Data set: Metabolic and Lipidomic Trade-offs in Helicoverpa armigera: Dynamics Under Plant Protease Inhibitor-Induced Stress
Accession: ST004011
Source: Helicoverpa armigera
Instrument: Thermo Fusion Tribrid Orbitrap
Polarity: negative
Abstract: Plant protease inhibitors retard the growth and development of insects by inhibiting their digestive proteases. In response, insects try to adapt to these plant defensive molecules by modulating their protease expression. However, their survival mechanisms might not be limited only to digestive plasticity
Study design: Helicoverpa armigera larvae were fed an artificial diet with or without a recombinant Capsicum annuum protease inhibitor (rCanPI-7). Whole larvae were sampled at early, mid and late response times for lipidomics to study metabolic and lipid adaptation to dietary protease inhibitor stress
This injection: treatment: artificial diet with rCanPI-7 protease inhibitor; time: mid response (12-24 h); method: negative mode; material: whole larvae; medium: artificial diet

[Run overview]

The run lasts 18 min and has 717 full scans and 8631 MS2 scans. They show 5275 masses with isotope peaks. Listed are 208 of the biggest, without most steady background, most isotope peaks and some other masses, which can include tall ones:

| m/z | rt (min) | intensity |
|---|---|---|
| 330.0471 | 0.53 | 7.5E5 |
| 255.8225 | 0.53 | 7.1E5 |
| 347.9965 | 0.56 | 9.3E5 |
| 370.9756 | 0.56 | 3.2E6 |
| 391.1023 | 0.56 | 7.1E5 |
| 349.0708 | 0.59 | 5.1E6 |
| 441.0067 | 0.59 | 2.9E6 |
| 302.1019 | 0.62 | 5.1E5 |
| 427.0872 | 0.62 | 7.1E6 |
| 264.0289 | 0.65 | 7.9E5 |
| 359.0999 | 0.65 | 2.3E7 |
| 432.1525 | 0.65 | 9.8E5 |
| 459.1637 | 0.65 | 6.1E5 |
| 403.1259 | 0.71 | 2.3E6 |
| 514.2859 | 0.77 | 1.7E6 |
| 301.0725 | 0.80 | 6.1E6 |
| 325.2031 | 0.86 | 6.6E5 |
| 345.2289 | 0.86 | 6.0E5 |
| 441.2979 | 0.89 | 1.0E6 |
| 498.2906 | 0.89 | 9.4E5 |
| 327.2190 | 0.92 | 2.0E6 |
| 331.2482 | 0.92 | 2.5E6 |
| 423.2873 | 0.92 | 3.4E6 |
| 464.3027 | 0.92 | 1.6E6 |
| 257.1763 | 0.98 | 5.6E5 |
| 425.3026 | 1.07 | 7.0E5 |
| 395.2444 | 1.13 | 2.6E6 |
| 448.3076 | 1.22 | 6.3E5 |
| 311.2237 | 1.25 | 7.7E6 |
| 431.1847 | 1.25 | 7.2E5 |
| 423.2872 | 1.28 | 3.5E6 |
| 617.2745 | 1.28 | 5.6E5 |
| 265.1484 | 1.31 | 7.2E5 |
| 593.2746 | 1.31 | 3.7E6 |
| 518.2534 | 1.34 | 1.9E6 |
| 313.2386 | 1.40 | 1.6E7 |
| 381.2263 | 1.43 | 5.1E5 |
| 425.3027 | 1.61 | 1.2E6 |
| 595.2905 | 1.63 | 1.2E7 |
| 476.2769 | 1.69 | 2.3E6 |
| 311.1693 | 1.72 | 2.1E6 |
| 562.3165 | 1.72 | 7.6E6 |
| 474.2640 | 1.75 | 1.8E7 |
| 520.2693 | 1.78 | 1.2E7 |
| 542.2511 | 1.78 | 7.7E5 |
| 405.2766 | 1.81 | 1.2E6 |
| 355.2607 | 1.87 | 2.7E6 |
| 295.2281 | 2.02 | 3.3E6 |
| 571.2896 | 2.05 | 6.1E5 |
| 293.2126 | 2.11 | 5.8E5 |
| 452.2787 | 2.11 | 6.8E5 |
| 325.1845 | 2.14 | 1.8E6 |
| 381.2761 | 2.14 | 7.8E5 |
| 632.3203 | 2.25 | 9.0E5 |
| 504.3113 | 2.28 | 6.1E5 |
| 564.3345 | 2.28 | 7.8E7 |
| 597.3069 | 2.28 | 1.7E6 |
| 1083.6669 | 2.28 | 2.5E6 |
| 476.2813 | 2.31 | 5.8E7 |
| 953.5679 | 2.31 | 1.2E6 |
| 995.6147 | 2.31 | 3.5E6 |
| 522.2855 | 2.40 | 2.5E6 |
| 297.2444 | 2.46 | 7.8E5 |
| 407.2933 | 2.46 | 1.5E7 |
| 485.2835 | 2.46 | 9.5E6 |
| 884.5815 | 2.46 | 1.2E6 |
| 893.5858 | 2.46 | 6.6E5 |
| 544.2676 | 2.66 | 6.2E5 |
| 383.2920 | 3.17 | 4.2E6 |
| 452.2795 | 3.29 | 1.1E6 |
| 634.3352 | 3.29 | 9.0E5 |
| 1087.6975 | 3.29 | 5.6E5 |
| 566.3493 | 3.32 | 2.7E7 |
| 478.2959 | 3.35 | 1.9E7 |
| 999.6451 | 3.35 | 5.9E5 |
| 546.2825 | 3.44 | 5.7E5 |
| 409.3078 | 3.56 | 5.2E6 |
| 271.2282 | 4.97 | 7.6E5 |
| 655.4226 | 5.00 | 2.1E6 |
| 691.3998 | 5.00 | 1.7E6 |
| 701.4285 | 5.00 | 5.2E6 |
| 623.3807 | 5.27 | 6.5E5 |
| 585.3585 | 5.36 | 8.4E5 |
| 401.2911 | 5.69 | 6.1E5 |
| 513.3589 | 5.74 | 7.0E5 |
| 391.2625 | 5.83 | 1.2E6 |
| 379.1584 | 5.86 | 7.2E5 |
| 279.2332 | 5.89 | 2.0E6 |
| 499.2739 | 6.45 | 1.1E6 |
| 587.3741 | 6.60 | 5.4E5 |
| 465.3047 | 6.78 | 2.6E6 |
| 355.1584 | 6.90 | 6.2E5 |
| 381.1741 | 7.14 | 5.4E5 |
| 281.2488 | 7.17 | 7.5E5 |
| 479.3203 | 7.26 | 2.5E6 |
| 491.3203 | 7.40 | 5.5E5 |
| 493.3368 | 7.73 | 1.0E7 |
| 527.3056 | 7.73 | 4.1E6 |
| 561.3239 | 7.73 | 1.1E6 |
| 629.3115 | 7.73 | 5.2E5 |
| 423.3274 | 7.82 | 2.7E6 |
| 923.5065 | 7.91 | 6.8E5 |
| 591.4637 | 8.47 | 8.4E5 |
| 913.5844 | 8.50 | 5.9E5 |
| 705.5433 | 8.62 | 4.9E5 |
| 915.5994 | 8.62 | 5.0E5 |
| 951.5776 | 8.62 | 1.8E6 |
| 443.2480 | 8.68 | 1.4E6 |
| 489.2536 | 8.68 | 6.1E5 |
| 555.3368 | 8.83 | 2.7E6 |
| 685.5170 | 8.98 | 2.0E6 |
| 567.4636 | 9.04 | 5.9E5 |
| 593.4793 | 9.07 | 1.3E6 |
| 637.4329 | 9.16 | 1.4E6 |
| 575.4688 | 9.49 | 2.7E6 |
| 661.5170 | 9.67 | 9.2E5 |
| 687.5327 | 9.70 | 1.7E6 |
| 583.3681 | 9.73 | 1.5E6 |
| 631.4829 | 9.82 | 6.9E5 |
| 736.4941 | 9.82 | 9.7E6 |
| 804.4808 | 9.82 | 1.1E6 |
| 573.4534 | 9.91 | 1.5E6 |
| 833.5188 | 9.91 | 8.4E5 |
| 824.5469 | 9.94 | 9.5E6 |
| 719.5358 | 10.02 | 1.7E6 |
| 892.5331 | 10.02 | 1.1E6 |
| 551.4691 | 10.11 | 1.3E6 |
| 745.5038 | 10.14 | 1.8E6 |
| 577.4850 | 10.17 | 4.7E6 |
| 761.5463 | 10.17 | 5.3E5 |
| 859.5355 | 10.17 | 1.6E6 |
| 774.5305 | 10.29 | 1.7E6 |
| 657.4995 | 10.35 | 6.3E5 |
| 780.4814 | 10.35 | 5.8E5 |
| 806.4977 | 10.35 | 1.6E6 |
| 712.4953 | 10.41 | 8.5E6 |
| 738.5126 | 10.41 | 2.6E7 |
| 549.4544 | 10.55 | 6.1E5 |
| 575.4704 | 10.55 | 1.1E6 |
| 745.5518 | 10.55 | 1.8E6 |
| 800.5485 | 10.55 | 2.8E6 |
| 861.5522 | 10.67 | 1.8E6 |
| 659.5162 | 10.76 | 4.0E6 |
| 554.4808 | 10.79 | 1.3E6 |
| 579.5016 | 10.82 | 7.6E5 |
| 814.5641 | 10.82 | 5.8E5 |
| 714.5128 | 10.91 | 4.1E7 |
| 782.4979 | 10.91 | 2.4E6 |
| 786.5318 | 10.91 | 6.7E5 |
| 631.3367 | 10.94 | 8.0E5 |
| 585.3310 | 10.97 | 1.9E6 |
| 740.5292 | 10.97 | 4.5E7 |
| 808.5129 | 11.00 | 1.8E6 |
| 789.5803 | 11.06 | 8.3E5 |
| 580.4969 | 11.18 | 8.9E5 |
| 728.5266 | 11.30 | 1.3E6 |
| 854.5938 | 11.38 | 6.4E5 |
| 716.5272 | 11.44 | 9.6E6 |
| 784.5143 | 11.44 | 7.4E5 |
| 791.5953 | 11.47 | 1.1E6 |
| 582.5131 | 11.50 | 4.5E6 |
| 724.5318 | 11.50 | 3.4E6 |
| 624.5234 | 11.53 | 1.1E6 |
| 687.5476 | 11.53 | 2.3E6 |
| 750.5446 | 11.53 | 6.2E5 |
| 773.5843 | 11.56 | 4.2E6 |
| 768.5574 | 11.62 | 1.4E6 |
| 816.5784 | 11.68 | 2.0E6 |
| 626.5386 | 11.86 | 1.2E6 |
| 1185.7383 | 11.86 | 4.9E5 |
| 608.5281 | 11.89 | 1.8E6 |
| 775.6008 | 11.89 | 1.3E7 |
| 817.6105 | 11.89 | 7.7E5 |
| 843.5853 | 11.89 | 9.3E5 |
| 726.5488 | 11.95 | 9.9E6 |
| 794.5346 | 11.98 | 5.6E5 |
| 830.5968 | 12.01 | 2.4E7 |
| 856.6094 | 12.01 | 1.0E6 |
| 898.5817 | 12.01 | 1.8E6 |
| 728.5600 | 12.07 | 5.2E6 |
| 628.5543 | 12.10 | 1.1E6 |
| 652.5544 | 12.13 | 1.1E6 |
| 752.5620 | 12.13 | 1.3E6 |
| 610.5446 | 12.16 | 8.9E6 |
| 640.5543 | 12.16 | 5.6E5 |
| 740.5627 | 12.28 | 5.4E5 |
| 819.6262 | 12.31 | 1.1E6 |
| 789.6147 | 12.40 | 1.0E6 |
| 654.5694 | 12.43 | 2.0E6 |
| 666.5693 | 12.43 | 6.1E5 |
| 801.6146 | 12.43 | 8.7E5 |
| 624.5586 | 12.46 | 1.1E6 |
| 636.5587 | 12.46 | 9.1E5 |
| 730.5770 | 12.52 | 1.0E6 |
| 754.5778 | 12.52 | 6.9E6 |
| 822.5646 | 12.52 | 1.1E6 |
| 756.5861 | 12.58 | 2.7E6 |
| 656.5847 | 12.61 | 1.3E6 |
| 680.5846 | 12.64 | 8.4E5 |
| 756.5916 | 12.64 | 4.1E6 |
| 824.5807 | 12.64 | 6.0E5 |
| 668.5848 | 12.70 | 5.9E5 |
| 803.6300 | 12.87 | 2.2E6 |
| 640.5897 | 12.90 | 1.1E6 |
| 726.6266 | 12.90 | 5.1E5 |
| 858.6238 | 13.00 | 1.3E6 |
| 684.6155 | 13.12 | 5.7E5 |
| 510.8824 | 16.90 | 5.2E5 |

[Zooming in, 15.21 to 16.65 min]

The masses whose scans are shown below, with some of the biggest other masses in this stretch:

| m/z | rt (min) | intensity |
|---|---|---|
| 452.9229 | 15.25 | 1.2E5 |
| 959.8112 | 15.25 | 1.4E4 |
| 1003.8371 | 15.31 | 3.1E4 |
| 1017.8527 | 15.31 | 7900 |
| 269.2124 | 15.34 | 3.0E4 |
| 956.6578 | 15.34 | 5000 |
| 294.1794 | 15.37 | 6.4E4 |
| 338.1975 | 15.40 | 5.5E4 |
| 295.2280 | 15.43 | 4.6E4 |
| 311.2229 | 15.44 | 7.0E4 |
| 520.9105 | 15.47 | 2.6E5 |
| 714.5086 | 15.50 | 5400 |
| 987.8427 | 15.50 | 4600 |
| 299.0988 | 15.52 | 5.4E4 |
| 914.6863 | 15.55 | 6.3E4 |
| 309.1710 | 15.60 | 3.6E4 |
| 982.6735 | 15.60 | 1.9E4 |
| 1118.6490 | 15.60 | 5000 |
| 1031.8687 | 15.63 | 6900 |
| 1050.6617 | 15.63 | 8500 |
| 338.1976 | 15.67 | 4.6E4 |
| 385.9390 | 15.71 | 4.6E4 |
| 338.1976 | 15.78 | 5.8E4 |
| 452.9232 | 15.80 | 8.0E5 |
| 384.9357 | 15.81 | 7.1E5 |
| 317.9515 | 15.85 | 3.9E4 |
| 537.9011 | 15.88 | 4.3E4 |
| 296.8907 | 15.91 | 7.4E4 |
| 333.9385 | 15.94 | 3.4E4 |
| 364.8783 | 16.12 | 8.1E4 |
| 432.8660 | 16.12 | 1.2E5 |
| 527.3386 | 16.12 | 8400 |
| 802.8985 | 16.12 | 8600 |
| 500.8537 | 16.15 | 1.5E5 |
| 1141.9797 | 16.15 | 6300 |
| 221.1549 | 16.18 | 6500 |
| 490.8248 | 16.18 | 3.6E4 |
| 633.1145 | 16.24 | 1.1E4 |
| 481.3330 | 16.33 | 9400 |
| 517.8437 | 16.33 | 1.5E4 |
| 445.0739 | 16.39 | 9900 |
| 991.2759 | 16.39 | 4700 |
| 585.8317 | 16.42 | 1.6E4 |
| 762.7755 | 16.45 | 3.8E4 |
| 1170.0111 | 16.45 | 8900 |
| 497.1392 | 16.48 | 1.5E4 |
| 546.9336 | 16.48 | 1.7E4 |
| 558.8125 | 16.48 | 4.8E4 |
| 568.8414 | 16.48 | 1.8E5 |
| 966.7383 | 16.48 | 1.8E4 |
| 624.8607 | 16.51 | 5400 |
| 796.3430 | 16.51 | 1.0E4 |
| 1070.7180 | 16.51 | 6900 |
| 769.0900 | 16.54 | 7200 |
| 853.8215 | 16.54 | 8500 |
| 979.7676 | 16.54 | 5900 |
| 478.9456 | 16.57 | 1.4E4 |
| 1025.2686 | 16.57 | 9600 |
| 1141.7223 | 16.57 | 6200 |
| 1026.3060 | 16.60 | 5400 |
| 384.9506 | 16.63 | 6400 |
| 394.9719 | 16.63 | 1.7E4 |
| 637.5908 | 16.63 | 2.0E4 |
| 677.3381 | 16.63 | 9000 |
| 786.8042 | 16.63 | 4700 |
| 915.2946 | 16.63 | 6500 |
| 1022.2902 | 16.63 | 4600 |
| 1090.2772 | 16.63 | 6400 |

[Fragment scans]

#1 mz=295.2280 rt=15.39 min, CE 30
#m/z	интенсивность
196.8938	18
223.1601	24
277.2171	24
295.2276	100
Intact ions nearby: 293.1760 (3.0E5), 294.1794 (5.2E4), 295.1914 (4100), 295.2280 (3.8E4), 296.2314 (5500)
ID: Precursor loses H2O to 277.2171. Composition C18H31O3-; not identified further.

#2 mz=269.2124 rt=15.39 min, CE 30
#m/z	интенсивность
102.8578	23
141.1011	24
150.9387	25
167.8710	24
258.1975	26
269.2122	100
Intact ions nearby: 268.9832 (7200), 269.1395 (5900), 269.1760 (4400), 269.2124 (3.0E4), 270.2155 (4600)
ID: Composition C16H29O3-; not identified further. A better scan would help confirm this. Some main peaks are unassigned, so the spectrum may be mixed.

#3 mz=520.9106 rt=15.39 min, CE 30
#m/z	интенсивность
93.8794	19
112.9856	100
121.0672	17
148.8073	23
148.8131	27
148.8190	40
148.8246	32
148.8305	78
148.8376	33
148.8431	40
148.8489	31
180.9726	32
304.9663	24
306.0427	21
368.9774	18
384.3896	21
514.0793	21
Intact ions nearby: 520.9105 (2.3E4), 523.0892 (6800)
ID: Reads as inorganic or metal-containing ion. A better scan would help confirm this.

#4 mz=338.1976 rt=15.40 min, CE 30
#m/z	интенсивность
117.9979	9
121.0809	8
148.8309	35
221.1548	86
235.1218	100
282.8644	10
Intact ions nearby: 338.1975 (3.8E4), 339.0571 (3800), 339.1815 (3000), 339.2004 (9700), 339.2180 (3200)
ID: Ion formula probably C18H28NO5-. A better scan would help confirm this.

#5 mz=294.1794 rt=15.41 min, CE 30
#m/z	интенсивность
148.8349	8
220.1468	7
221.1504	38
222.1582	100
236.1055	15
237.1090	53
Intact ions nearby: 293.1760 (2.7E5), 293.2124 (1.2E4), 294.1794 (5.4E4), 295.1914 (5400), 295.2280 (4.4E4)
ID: Composition C17H25O4-; not identified further. What was isolated is the M+1 isotope of that ion.

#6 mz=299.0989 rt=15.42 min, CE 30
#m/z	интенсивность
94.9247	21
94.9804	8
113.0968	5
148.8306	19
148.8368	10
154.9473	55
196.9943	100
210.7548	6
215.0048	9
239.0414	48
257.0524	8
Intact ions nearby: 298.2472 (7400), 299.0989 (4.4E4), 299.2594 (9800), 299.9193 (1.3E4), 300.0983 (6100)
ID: Ion formula probably C10H19O10-. A better scan would help confirm this.

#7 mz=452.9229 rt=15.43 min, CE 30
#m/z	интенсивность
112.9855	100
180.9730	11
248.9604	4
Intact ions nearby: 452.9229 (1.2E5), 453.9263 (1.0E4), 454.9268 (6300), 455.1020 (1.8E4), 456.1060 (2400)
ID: Probably not a sample metabolite as such: salt cluster ion, C7H7O14Na6-.

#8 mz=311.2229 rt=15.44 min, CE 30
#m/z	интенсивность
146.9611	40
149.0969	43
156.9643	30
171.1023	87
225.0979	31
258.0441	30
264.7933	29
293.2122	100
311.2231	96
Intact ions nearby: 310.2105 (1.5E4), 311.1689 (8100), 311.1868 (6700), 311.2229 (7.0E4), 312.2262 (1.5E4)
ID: Precursor loses H2O to 293.2122. Assigned product ions: 293.2122 C18H29O3-, 171.1023 C9H15O3-, 149.0969 C10H13O-. A weak lead: FA 18:2;O2, C18H32O4, [M-H]-.

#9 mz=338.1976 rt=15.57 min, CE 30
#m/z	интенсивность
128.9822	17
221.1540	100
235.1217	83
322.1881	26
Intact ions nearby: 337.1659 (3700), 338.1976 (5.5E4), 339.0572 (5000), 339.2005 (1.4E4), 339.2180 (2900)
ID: Ion formula probably C18H28NO5-. A better scan would help confirm this.

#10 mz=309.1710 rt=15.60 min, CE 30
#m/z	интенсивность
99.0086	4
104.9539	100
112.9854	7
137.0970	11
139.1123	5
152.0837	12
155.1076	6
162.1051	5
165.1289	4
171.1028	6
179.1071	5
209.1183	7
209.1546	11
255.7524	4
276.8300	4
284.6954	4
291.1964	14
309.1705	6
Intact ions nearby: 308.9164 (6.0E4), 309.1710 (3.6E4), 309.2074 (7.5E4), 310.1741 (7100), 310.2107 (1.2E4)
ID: Ion formula probably C17H25O5-. The call may need more than this one scan. Some main peaks are unassigned, so the spectrum may be mixed. The spectrum may be mixed.

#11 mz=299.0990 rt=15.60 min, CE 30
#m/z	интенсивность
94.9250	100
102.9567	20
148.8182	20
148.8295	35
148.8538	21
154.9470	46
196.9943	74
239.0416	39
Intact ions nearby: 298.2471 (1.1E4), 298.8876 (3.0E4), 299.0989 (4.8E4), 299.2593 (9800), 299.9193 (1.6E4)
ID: Ion formula probably C10H19O10-. A better scan would help confirm this. Some main peaks are unassigned, so the spectrum may be mixed. The spectrum may be mixed.

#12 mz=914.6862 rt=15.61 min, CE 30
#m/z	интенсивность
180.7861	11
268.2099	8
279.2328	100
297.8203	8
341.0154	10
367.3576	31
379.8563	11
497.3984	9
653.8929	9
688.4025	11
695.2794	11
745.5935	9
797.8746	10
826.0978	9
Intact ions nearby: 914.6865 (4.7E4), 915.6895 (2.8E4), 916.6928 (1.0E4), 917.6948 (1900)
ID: Assigned ions: 367.3576 C24H47O2-, 279.2328 C18H31O2-. Probably PC 42:2, C50H96NO8P, as [M+HCOO]-.

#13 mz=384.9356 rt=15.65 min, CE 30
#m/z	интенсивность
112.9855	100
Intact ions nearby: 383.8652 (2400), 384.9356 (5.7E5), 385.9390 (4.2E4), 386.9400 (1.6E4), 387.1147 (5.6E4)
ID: Probably not a sample metabolite as such: salt cluster ion, C6O6F9Na2-.

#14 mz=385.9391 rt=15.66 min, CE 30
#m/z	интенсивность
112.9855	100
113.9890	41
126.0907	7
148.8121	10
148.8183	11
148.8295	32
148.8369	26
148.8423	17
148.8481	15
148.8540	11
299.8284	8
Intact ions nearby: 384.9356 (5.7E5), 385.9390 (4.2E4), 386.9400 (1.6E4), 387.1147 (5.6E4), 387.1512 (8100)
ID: Reads as inorganic or metal-containing ion.

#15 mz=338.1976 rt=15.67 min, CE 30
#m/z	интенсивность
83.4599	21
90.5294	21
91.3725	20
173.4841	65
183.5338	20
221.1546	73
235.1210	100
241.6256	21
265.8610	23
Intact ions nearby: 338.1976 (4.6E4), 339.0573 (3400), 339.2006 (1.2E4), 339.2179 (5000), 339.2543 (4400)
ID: Ion formula probably C18H28NO5-. A better scan would help confirm this. Some main peaks are unassigned, so the spectrum may be mixed.

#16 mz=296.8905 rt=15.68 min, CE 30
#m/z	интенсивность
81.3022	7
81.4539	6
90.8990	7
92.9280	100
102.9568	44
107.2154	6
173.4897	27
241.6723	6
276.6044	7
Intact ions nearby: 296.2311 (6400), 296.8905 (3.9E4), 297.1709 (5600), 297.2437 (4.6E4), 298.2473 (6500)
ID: Probably not a sample metabolite as such: salt cluster ion, C3H3O6Cl2Na4-. The spectrum may be mixed.

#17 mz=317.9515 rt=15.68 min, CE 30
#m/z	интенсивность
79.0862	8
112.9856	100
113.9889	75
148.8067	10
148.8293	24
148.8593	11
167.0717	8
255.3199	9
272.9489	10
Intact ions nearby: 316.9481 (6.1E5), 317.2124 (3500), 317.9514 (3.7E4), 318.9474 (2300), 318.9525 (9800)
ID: Reads as inorganic or metal-containing ion.

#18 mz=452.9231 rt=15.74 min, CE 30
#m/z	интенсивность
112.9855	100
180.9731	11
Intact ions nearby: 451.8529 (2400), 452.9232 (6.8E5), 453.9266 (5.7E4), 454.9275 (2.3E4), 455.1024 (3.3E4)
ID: Probably not a sample metabolite as such: salt cluster ion, C7H7O14Na6-.

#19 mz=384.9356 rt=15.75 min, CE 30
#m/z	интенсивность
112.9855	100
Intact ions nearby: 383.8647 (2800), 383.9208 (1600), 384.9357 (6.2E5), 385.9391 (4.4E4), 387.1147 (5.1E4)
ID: Probably not a sample metabolite as such: salt cluster ion, C6O6F9Na2-.

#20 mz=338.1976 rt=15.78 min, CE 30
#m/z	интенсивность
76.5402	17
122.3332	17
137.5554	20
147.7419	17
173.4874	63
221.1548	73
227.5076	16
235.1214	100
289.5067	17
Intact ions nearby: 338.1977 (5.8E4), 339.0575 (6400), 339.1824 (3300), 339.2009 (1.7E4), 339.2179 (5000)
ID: Ion formula probably C18H28NO5-. A better scan would help confirm this.

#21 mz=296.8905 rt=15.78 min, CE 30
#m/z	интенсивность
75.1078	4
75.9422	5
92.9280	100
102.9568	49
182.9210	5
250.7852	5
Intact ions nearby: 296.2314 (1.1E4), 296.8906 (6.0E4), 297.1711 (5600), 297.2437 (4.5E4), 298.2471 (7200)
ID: Reads as inorganic or metal-containing ion.

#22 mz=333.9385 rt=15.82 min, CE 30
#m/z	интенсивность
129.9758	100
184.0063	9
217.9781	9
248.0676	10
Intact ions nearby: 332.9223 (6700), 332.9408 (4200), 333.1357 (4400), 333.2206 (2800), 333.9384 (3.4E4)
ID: Reads as inorganic or metal-containing ion.

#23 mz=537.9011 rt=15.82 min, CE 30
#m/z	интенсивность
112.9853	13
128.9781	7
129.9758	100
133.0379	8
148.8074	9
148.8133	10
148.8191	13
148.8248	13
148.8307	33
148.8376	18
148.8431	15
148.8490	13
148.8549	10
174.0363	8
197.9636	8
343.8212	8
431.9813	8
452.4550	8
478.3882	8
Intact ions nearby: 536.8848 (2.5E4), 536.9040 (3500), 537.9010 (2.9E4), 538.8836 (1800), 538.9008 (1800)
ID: Reads as inorganic or metal-containing ion. A better scan would help confirm this.

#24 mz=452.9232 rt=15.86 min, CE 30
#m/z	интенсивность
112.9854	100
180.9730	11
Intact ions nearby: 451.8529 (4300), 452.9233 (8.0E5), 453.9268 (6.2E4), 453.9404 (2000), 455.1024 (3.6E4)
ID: Probably not a sample metabolite as such: salt cluster ion, C7H7O14Na6-.

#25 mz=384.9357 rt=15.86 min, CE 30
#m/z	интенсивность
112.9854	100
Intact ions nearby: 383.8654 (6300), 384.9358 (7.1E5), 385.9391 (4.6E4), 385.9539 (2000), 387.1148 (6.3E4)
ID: Probably not a sample metabolite as such: salt cluster ion, C6O6F9Na2-.

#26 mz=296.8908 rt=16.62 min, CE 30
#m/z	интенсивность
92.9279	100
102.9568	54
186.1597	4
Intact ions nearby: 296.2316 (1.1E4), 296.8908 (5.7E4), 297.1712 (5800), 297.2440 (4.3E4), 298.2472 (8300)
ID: Reads as inorganic or metal-containing ion. The spectrum may be mixed.

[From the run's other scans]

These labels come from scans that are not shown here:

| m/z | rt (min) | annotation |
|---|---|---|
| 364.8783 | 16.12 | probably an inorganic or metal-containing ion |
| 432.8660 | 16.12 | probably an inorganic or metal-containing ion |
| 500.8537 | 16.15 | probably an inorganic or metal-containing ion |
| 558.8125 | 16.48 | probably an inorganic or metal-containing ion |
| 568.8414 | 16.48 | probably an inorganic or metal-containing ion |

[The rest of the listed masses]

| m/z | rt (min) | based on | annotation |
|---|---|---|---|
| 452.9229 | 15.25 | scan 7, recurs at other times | probably a salt cluster ion (perhaps background, or a peak's tail) |
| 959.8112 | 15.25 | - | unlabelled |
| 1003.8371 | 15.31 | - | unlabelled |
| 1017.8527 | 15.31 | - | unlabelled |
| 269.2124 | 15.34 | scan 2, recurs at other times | probably C16H29O3- (the spectrum may be mixed) (perhaps background, or a peak's tail) |
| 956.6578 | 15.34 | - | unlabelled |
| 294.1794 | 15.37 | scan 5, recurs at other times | perhaps an isotope peak of C17H25O4- (perhaps background, or a peak's tail) |
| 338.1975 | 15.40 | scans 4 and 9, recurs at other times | tentatively C18H28NO5- (perhaps background, or a peak's tail) |
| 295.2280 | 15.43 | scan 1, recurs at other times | probably C18H31O3- (perhaps background, or a peak's tail) |
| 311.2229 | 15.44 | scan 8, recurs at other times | tentatively FA 18:2;O2, C18H32O4 [M-H]- (perhaps background, or a peak's tail) |
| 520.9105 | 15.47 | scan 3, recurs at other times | probably an inorganic or metal-containing ion (perhaps background, or a peak's tail) |
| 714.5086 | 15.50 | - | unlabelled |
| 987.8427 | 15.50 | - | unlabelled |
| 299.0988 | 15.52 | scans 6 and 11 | tentatively C10H19O10- |
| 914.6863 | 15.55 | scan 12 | likely PC 42:2, C50H96NO8P [M+HCOO]- |
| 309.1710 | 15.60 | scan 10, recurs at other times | tentatively C17H25O5- (the spectrum may be mixed) (perhaps background, or a peak's tail) |
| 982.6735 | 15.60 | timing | probably [M+HCOO+HCOONa]- of the molecule that gives 914.6863 (likely PC 42:2) |
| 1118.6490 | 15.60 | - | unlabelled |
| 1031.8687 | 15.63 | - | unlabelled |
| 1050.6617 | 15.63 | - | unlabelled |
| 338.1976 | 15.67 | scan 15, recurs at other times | tentatively C18H28NO5- (the spectrum may be mixed) (perhaps background, or a peak's tail) |
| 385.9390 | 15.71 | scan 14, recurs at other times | probably an inorganic or metal-containing ion (perhaps background, or a peak's tail) |
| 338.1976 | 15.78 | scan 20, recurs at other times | tentatively C18H28NO5- (perhaps background, or a peak's tail) |
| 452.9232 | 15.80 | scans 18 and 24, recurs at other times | probably a salt cluster ion (perhaps background, or a peak's tail) |
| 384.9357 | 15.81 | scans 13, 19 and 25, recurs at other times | probably a salt cluster ion (perhaps background, or a peak's tail) |
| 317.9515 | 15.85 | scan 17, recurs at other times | probably an inorganic or metal-containing ion (perhaps background, or a peak's tail) |
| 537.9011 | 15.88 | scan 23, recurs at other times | probably an inorganic or metal-containing ion (perhaps background, or a peak's tail) |
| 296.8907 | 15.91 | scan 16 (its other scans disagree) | probably a salt cluster ion |
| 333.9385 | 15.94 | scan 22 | probably an inorganic or metal-containing ion |
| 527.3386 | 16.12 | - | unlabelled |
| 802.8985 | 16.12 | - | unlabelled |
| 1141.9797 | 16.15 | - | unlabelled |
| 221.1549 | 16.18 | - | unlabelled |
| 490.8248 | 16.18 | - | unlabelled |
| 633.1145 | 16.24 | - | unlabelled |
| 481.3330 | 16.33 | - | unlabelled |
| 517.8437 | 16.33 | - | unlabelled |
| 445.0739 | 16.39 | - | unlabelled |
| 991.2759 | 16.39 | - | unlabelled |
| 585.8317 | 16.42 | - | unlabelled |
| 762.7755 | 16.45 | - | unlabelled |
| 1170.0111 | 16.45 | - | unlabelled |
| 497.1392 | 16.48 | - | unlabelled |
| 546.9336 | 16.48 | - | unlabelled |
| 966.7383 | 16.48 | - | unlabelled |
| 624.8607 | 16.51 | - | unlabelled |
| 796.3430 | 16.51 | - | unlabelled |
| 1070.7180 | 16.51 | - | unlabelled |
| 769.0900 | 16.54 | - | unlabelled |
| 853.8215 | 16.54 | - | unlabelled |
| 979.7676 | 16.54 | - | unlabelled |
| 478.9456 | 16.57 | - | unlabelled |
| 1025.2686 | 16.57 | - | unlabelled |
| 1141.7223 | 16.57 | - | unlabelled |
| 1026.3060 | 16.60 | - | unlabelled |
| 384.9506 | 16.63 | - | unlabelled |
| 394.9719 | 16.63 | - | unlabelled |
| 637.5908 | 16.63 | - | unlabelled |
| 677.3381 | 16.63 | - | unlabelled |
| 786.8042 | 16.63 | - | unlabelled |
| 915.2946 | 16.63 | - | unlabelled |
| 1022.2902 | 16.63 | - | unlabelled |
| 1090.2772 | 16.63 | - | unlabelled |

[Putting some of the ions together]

- At 15.55 min, 2 masses probably come from one molecule, likely PC 42:2 (C50H96NO8P): 914.6863 [M+HCOO]- and 982.6735 [M+HCOO+HCOONa]-.